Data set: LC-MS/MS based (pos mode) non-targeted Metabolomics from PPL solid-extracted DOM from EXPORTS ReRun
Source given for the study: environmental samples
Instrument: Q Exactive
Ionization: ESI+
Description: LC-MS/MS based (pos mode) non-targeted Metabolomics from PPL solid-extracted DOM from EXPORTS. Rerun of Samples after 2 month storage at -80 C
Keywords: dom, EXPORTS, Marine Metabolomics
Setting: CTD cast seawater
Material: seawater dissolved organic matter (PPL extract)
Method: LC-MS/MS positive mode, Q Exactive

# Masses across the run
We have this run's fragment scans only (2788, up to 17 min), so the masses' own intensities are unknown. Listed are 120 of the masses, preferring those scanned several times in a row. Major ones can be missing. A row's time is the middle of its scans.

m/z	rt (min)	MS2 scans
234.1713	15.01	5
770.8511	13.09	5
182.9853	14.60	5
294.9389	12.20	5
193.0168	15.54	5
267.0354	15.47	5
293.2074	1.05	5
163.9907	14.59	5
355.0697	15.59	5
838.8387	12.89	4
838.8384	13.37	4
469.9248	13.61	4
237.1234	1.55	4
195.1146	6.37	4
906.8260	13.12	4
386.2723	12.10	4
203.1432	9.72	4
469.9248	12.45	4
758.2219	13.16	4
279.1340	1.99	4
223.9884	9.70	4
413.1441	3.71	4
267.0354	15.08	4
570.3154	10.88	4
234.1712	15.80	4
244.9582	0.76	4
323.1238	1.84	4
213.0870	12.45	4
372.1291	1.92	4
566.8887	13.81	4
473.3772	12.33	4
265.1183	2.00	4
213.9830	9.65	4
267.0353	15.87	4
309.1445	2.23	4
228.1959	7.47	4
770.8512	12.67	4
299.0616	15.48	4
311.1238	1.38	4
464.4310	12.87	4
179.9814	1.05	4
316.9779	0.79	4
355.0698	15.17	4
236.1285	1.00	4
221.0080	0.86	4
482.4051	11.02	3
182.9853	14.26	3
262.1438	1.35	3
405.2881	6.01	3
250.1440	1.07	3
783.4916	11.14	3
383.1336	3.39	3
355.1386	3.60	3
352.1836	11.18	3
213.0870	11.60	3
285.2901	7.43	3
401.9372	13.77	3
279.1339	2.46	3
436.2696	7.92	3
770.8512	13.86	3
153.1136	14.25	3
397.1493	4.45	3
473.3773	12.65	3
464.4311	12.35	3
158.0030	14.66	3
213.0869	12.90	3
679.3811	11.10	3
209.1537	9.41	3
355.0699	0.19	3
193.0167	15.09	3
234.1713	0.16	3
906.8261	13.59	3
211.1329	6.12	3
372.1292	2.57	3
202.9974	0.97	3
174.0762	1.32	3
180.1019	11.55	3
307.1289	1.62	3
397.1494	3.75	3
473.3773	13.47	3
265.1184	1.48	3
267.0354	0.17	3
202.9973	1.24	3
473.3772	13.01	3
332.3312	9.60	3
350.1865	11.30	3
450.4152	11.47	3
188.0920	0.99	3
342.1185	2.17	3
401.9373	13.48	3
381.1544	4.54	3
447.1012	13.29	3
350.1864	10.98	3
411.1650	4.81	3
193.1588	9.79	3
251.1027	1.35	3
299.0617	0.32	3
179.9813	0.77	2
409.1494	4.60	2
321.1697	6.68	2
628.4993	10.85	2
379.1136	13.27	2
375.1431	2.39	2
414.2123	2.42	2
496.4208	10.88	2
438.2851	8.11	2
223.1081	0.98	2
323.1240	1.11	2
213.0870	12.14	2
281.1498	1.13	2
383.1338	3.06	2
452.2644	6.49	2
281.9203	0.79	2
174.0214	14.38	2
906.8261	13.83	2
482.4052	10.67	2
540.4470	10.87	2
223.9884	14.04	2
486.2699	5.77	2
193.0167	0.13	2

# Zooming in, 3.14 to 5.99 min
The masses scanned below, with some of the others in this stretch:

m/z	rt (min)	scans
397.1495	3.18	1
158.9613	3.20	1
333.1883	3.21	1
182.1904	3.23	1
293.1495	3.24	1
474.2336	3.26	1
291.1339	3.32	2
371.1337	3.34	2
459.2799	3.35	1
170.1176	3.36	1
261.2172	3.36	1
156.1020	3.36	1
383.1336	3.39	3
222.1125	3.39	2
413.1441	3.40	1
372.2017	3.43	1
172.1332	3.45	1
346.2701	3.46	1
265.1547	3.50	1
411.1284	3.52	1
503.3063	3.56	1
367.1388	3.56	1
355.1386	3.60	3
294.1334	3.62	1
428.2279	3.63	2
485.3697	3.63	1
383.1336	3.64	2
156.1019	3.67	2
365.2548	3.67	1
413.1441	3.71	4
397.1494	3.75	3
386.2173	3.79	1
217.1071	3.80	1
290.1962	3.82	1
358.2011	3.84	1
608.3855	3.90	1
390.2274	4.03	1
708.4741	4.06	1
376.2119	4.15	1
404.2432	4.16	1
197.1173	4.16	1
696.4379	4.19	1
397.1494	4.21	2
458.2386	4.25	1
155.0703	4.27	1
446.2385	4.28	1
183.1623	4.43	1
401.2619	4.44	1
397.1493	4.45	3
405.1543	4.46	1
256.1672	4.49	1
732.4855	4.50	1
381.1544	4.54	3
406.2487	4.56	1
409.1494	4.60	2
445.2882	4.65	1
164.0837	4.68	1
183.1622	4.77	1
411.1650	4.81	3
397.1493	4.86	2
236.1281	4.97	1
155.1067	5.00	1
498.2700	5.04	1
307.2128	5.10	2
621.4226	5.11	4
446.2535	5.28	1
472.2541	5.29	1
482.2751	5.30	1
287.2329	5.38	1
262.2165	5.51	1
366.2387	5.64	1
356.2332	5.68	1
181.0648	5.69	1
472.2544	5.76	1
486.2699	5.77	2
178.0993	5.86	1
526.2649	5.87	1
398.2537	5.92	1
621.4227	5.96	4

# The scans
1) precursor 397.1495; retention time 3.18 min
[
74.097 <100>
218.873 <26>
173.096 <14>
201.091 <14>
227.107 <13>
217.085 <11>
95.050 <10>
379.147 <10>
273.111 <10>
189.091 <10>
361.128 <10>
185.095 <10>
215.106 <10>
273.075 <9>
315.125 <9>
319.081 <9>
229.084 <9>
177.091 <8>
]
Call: The ion is C19H25O9+. A better scan would help confirm this. Much of the strong signal is not assigned to this ion.

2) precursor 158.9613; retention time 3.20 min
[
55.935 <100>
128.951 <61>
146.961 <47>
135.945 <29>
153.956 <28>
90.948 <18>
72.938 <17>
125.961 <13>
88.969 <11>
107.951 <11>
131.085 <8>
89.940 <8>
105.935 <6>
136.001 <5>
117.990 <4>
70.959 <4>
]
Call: Reads as salt cluster ion.

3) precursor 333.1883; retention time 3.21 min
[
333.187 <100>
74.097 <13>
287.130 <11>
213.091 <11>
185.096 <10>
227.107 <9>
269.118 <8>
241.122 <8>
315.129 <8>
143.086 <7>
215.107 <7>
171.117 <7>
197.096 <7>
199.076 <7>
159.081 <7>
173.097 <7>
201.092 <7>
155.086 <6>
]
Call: Probably not a sample metabolite as such: calcium adduct ion, CaC14H33N2O2S+.

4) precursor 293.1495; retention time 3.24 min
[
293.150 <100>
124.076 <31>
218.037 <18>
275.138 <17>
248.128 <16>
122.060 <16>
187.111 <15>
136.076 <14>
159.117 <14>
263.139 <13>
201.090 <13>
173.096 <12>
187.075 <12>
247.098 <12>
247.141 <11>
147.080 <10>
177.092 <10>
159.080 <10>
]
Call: Tentative composition C15H21N2O4+.
Peak formulas, by exact mass:
- 122.060 C7H8NO+
- 124.076 C7H10NO+
- 136.076 C8H10NO+
- 147.080 C10H11O+
- 159.080 C11H11O+
- 159.117 C12H15+
- 173.096 C12H13O+
- 177.092 C11H13O2+
- 187.075 C12H11O2+
- 187.111 C13H15O+
- 248.128 C14H18NO3+
- 293.150 precursor

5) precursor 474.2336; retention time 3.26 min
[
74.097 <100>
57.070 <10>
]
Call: Tentative composition C22H36NO10+.
Peak formulas, by exact mass:
- 57.070 C4H9+
- 74.097 C4H12N+

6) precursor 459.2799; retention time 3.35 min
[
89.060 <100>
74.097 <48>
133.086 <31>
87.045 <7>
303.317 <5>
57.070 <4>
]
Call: Likely decaethylene glycol, OCCOCCOCCOCCOCCOCCOCCOCCOCCOCCO (C20H42O11, [M+H]+).
Structure candidates for C20H42O11 [M+H]+, most likely first:
- decaethylene glycol, OCCOCCOCCOCCOCCOCCOCCOCCOCCOCCO: 0.86
- other: 0.14
Peak formulas, by exact mass:
- 57.070 C4H9+
- 87.045 C4H7O2+
- 89.060 C4H9O2+
- 133.086 C6H13O3+

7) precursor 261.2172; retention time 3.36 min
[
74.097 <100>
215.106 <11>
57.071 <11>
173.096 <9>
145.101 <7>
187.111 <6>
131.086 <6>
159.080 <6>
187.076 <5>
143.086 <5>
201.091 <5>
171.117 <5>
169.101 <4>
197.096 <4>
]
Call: By mass alone: 74.097 C4H12N+. Formula candidates: C13H29N2O3+ 0.16. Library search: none.

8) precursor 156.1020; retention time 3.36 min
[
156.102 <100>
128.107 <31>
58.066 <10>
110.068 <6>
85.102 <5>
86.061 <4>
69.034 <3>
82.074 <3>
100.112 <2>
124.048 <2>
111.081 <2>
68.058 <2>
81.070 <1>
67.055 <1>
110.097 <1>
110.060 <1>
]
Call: Likely formula C8H13NO2 ([M+H]+, ion C8H14NO2+).
Structure candidates for C8H13NO2 [M+H]+, most likely first:
- 3,3,4,4-tetramethylpyrrolidine-2,5-dione, CC1(C)C(=O)NC(=O)C1(C)C: 0.12
- 3-methyl-4-propan-2-ylpyrrolidine-2,5-dione, CC(C)C1C(=O)NC(=O)C1C: 0.03
- other: 0.85
Peak formulas, by exact mass:
- 58.066 C3H8N+
- 67.055 C5H7+
- 69.034 C4H5O+
- 81.070 C6H9+
- 85.102 C6H13+
- 86.061 C4H8NO+
- 100.112 C6H14N+
- 110.060 C6H8NO+
- 110.097 C7H12N+
- 111.081 C7H11O+
- 128.107 C7H14NO+
- 156.102 precursor

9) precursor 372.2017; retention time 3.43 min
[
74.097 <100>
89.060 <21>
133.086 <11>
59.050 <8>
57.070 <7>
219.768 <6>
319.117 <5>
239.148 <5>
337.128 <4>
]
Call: Tentative composition C18H30NO7+.
Peak formulas, by exact mass:
- 57.070 C4H9+
- 59.050 C3H7O+
- 89.060 C4H9O2+
- 133.086 C6H13O3+

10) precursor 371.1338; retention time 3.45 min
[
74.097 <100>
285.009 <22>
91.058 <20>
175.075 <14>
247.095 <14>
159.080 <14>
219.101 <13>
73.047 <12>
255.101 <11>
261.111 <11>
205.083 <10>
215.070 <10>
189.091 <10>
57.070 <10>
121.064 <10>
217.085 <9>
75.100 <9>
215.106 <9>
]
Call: The ion is C17H23O9+. A better scan would help confirm this. Much of the strong signal is not assigned to this ion.

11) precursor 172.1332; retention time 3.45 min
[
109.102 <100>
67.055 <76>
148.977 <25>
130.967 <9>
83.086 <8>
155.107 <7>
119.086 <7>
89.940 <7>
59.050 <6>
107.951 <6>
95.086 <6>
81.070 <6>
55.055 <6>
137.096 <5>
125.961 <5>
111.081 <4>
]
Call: Likely formula C9H14O2 ([M+NH4]+, ion C9H18NO2+).
Peak formulas, by exact mass:
- 55.055 C4H7+
- 59.050 C3H7O+
- 67.055 C5H7+
- 81.070 C6H9+
- 83.086 C6H11+
- 95.086 C7H11+
- 109.102 C8H13+
- 111.081 C7H11O+
- 119.086 C9H11+
- 137.096 C9H13O+
- 155.107 C9H15O2+

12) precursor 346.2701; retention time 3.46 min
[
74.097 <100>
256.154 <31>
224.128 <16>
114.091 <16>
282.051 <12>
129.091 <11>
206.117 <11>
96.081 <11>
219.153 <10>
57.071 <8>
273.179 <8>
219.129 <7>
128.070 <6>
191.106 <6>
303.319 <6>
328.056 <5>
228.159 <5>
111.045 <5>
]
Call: Tentative composition C17H36N3O4+. A better scan would help confirm this.
Peak formulas, by exact mass:
- 57.071 C4H9+
- 74.097 C4H12N+
- 96.081 C6H10N+
- 111.045 C6H7O2+
- 114.091 C6H12NO+
- 128.070 C6H10NO2+
- 129.091 C7H13O2+

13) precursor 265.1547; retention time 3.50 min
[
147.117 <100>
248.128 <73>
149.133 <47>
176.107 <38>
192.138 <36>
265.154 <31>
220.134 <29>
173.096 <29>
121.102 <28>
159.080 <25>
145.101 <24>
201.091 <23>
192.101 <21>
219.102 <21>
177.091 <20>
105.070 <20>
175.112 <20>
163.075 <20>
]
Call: Tentative composition C14H21N2O3+.
Peak formulas, by exact mass:
- 105.070 C8H9+
- 121.102 C9H13+
- 145.101 C11H13+
- 147.117 C11H15+
- 149.133 C11H17+
- 159.080 C11H11O+
- 163.075 C10H11O2+
- 173.096 C12H13O+
- 175.112 C12H15O+
- 176.107 C11H14NO+
- 177.091 C11H13O2+
- 192.101 C11H14NO2+
- 192.138 C12H18NO+
- 201.091 C13H13O2+
- 219.102 C13H15O3+
- 220.134 C13H18NO2+
- 248.128 C14H18NO3+
- 265.154 precursor

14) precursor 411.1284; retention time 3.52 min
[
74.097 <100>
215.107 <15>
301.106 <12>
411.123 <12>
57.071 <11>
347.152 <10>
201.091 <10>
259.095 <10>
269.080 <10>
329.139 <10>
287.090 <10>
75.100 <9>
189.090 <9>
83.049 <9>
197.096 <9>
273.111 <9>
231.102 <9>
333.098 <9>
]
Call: Tentative composition C19H23O10+. A better scan would help confirm this. Much of the strong signal is not assigned to this ion.

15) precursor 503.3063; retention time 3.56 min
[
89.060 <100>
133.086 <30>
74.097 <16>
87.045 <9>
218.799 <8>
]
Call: Likely undecaethylene glycol, OCCOCCOCCOCCOCCOCCOCCOCCOCCOCCOCCO (C22H46O12, [M+H]+).
Structure candidates for C22H46O12 [M+H]+, most likely first:
- undecaethylene glycol, OCCOCCOCCOCCOCCOCCOCCOCCOCCOCCOCCO: 0.85
- other: 0.15
Peak formulas, by exact mass:
- 87.045 C4H7O2+
- 89.060 C4H9O2+
- 133.086 C6H13O3+

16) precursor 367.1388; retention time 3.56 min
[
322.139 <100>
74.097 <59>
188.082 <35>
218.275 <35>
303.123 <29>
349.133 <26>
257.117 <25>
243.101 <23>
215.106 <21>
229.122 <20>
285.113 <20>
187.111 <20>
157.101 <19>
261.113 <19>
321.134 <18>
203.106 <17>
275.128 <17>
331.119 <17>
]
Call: Likely formula C18H22O8 ([M+H]+, ion C18H23O8+).

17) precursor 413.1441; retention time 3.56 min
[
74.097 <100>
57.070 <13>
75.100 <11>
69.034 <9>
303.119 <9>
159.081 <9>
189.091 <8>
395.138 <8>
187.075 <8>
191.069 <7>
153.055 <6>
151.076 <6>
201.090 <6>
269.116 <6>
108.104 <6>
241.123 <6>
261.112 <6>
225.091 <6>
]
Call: The ion is C19H25O10+. A better scan would help confirm this. Much of the strong signal is not assigned to this ion.

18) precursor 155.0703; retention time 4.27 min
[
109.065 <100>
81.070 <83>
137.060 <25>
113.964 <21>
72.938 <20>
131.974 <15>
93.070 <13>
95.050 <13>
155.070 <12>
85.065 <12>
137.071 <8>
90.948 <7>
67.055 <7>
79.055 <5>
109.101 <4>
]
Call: Likely formula C8H10O3 ([M+H]+, ion C8H11O3+).
Peak formulas, by exact mass:
- 67.055 C5H7+
- 79.055 C6H7+
- 81.070 C6H9+
- 85.065 C5H9O+
- 93.070 C7H9+
- 95.050 C6H7O+
- 109.065 C7H9O+
- 137.060 C8H9O2+
- 155.070 precursor

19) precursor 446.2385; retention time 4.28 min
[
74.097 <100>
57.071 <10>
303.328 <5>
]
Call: By mass alone: 74.097 C4H12N+, 57.071 C4H9+. Formula candidates: C21H36NO9+ 0.63. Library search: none.

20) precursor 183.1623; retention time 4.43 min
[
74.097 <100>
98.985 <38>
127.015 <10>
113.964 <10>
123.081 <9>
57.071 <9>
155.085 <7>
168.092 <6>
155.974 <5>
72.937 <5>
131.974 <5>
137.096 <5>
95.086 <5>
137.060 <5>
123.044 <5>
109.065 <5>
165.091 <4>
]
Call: By mass alone: 74.097 C4H12N+. No formula scored well. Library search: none.

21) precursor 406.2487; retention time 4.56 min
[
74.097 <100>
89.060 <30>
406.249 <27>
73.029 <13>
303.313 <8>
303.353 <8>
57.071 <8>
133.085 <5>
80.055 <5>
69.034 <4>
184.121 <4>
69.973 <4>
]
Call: Best formula C25H31N3O2 as [M+H]+; not identified further.
Peak formulas, by exact mass:
- 57.071 C4H9+
- 69.034 C4H5O+
- 73.029 C3H5O2+
- 74.097 C4H12N+
- 406.249 precursor

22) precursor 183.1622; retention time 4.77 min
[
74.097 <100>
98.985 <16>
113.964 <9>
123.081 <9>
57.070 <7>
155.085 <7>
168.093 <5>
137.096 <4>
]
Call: By mass alone: 74.097 C4H12N+. No formula scored well. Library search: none.

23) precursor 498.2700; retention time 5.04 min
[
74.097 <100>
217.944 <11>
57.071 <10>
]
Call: The ion is C25H40NO9+. Another ion of the same compound would help confirm this.
Peak formulas, by exact mass:
- 57.071 C4H9+
- 74.097 C4H12N+

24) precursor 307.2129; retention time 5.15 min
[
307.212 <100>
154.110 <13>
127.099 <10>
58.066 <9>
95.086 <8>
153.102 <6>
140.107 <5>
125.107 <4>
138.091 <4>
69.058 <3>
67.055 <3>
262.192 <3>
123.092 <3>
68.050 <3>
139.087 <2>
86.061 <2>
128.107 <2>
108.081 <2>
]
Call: Level 4: C16H27N4O2+.
Peak formulas, by exact mass:
- 58.066 C3H8N+
- 67.055 C5H7+
- 68.050 C4H6N+
- 86.061 C4H8NO+
- 95.086 C7H11+
- 108.081 C7H10N+
- 123.092 C7H11N2+
- 125.107 C7H13N2+
- 128.107 C7H14NO+
- 138.091 C8H12NO+
- 139.087 C7H11N2O+
- 140.107 C8H14NO+
- 153.102 C8H13N2O+
- 262.192 C15H24N3O+
- 307.212 precursor

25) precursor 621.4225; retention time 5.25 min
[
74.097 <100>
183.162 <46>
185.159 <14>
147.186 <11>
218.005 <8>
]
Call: By mass alone: 74.097 C4H12N+. Formula candidates: C33H57N4O7+ 0.12. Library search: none.

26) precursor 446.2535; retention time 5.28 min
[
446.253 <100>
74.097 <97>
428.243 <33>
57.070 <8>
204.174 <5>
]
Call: Formula C25H35NO6 ([M+H]+), rings plus double bonds: 9. No structure assigned.
Peak formulas, by exact mass:
- 57.070 C4H9+
- 74.097 C4H12N+
- 204.174 C14H22N+
- 428.243 C25H34NO5+
- 446.253 precursor

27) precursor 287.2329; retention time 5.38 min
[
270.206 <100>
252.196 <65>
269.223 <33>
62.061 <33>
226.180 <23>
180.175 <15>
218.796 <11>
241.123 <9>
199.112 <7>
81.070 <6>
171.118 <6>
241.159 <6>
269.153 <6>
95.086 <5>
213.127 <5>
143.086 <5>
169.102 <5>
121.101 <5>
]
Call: Likely formula C15H30N2O3 ([M+H]+, ion C15H31N2O3+).
Structure candidates for C15H30N2O3 [M+H]+, most likely first:
- NC(=O)CCCCCCCCCCCC(=O)NCCO (in silico): 0.13
- other: 0.87
Peak formulas, by exact mass:
- 62.061 C2H8NO+
- 81.070 C6H9+
- 95.086 C7H11+
- 121.101 C9H13+
- 143.086 C11H11+
- 180.175 C12H22N+
- 226.180 C13H24NO2+
- 252.196 C15H26NO2+
- 269.223 C15H29N2O2+
- 270.206 C15H28NO3+

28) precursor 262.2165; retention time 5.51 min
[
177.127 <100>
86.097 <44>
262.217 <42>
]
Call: The ion is C17H28NO+.
Peak formulas, by exact mass:
- 86.097 C5H12N+
- 177.127 C12H17O+
- 262.217 precursor

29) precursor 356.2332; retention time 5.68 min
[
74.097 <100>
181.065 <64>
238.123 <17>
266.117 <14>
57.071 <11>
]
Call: Formula only (level 4): C21H29N3O2, [M+H]+.
Peak formulas, by exact mass:
- 57.071 C4H9+
- 74.097 C4H12N+
- 181.065 C13H9O+
- 238.123 C16H16NO+

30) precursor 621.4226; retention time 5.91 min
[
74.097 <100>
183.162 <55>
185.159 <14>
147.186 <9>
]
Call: By mass alone: 74.097 C4H12N+. Formula candidates: C33H57N4O7+ 0.09. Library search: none.

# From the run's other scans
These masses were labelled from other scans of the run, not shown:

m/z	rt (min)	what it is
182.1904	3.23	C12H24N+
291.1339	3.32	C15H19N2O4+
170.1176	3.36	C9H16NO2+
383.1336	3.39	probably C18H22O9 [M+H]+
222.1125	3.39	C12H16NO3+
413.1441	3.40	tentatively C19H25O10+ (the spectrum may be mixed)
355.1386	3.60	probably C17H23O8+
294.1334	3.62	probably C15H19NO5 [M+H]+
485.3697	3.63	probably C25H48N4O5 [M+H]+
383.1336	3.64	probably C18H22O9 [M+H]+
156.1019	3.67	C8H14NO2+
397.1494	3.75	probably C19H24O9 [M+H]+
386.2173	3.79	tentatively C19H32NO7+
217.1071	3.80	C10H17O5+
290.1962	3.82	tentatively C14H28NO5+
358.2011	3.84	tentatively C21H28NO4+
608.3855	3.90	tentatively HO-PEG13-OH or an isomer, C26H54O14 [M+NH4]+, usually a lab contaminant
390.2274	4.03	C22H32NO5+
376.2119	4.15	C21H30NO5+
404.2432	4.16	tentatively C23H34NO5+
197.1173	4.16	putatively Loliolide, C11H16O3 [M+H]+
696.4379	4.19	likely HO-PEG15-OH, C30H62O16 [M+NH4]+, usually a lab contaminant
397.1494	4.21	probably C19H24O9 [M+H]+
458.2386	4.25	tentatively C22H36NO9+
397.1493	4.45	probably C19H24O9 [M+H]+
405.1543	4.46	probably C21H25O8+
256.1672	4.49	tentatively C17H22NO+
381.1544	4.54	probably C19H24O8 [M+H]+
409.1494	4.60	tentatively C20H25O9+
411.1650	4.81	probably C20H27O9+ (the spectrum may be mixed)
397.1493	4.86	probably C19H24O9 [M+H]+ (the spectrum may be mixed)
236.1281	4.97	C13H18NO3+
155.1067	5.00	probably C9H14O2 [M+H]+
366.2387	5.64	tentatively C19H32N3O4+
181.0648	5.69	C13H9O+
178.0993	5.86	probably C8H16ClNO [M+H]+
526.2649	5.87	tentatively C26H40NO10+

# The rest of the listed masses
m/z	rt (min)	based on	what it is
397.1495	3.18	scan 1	probably C19H25O9+ (the spectrum may be mixed)
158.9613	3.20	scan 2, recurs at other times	probably a salt cluster ion (perhaps background, or a peak's tail)
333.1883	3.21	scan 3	probably a calcium adduct ion
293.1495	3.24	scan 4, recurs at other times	tentatively C15H21N2O4+ (perhaps background, or a peak's tail)
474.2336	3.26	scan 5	tentatively C22H36NO10+
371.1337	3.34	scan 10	probably C17H23O9+ (the spectrum may be mixed)
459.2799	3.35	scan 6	likely decaethylene glycol, C20H42O11 [M+H]+, usually a lab contaminant
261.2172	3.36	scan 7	unknown
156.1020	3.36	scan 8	probably C8H13NO2 [M+H]+
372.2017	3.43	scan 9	tentatively C18H30NO7+
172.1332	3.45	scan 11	probably C9H14O2 [M+NH4]+
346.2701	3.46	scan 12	tentatively C17H36N3O4+
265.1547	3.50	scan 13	tentatively C14H21N2O3+
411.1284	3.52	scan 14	tentatively C19H23O10+ (the spectrum may be mixed)
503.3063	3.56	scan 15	likely undecaethylene glycol, C22H46O12 [M+H]+, usually a lab contaminant
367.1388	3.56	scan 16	probably C18H22O8 [M+H]+
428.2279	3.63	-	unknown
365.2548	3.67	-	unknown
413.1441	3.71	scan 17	probably C19H25O10+ (the spectrum may be mixed)
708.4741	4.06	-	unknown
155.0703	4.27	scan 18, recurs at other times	probably C8H10O3 [M+H]+ (perhaps background, or a peak's tail)
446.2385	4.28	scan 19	unknown
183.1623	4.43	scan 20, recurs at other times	unknown (perhaps background, or a peak's tail)
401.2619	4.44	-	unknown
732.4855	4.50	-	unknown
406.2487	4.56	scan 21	probably C25H31N3O2 [M+H]+
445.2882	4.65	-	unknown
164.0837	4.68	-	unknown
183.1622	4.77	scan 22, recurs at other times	unknown (perhaps background, or a peak's tail)
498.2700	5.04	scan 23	probably C25H40NO9+
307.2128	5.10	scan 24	C16H27N4O2+
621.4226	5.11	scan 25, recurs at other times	unknown (perhaps background, or a peak's tail)
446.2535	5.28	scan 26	probably C25H35NO6 [M+H]+
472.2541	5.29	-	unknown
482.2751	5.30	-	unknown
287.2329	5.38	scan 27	probably C15H30N2O3 [M+H]+
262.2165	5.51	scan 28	C17H28NO+
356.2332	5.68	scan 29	probably C21H29N3O2 [M+H]+
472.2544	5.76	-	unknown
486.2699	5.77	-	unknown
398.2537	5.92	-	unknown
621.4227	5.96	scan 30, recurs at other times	unknown (perhaps background, or a peak's tail)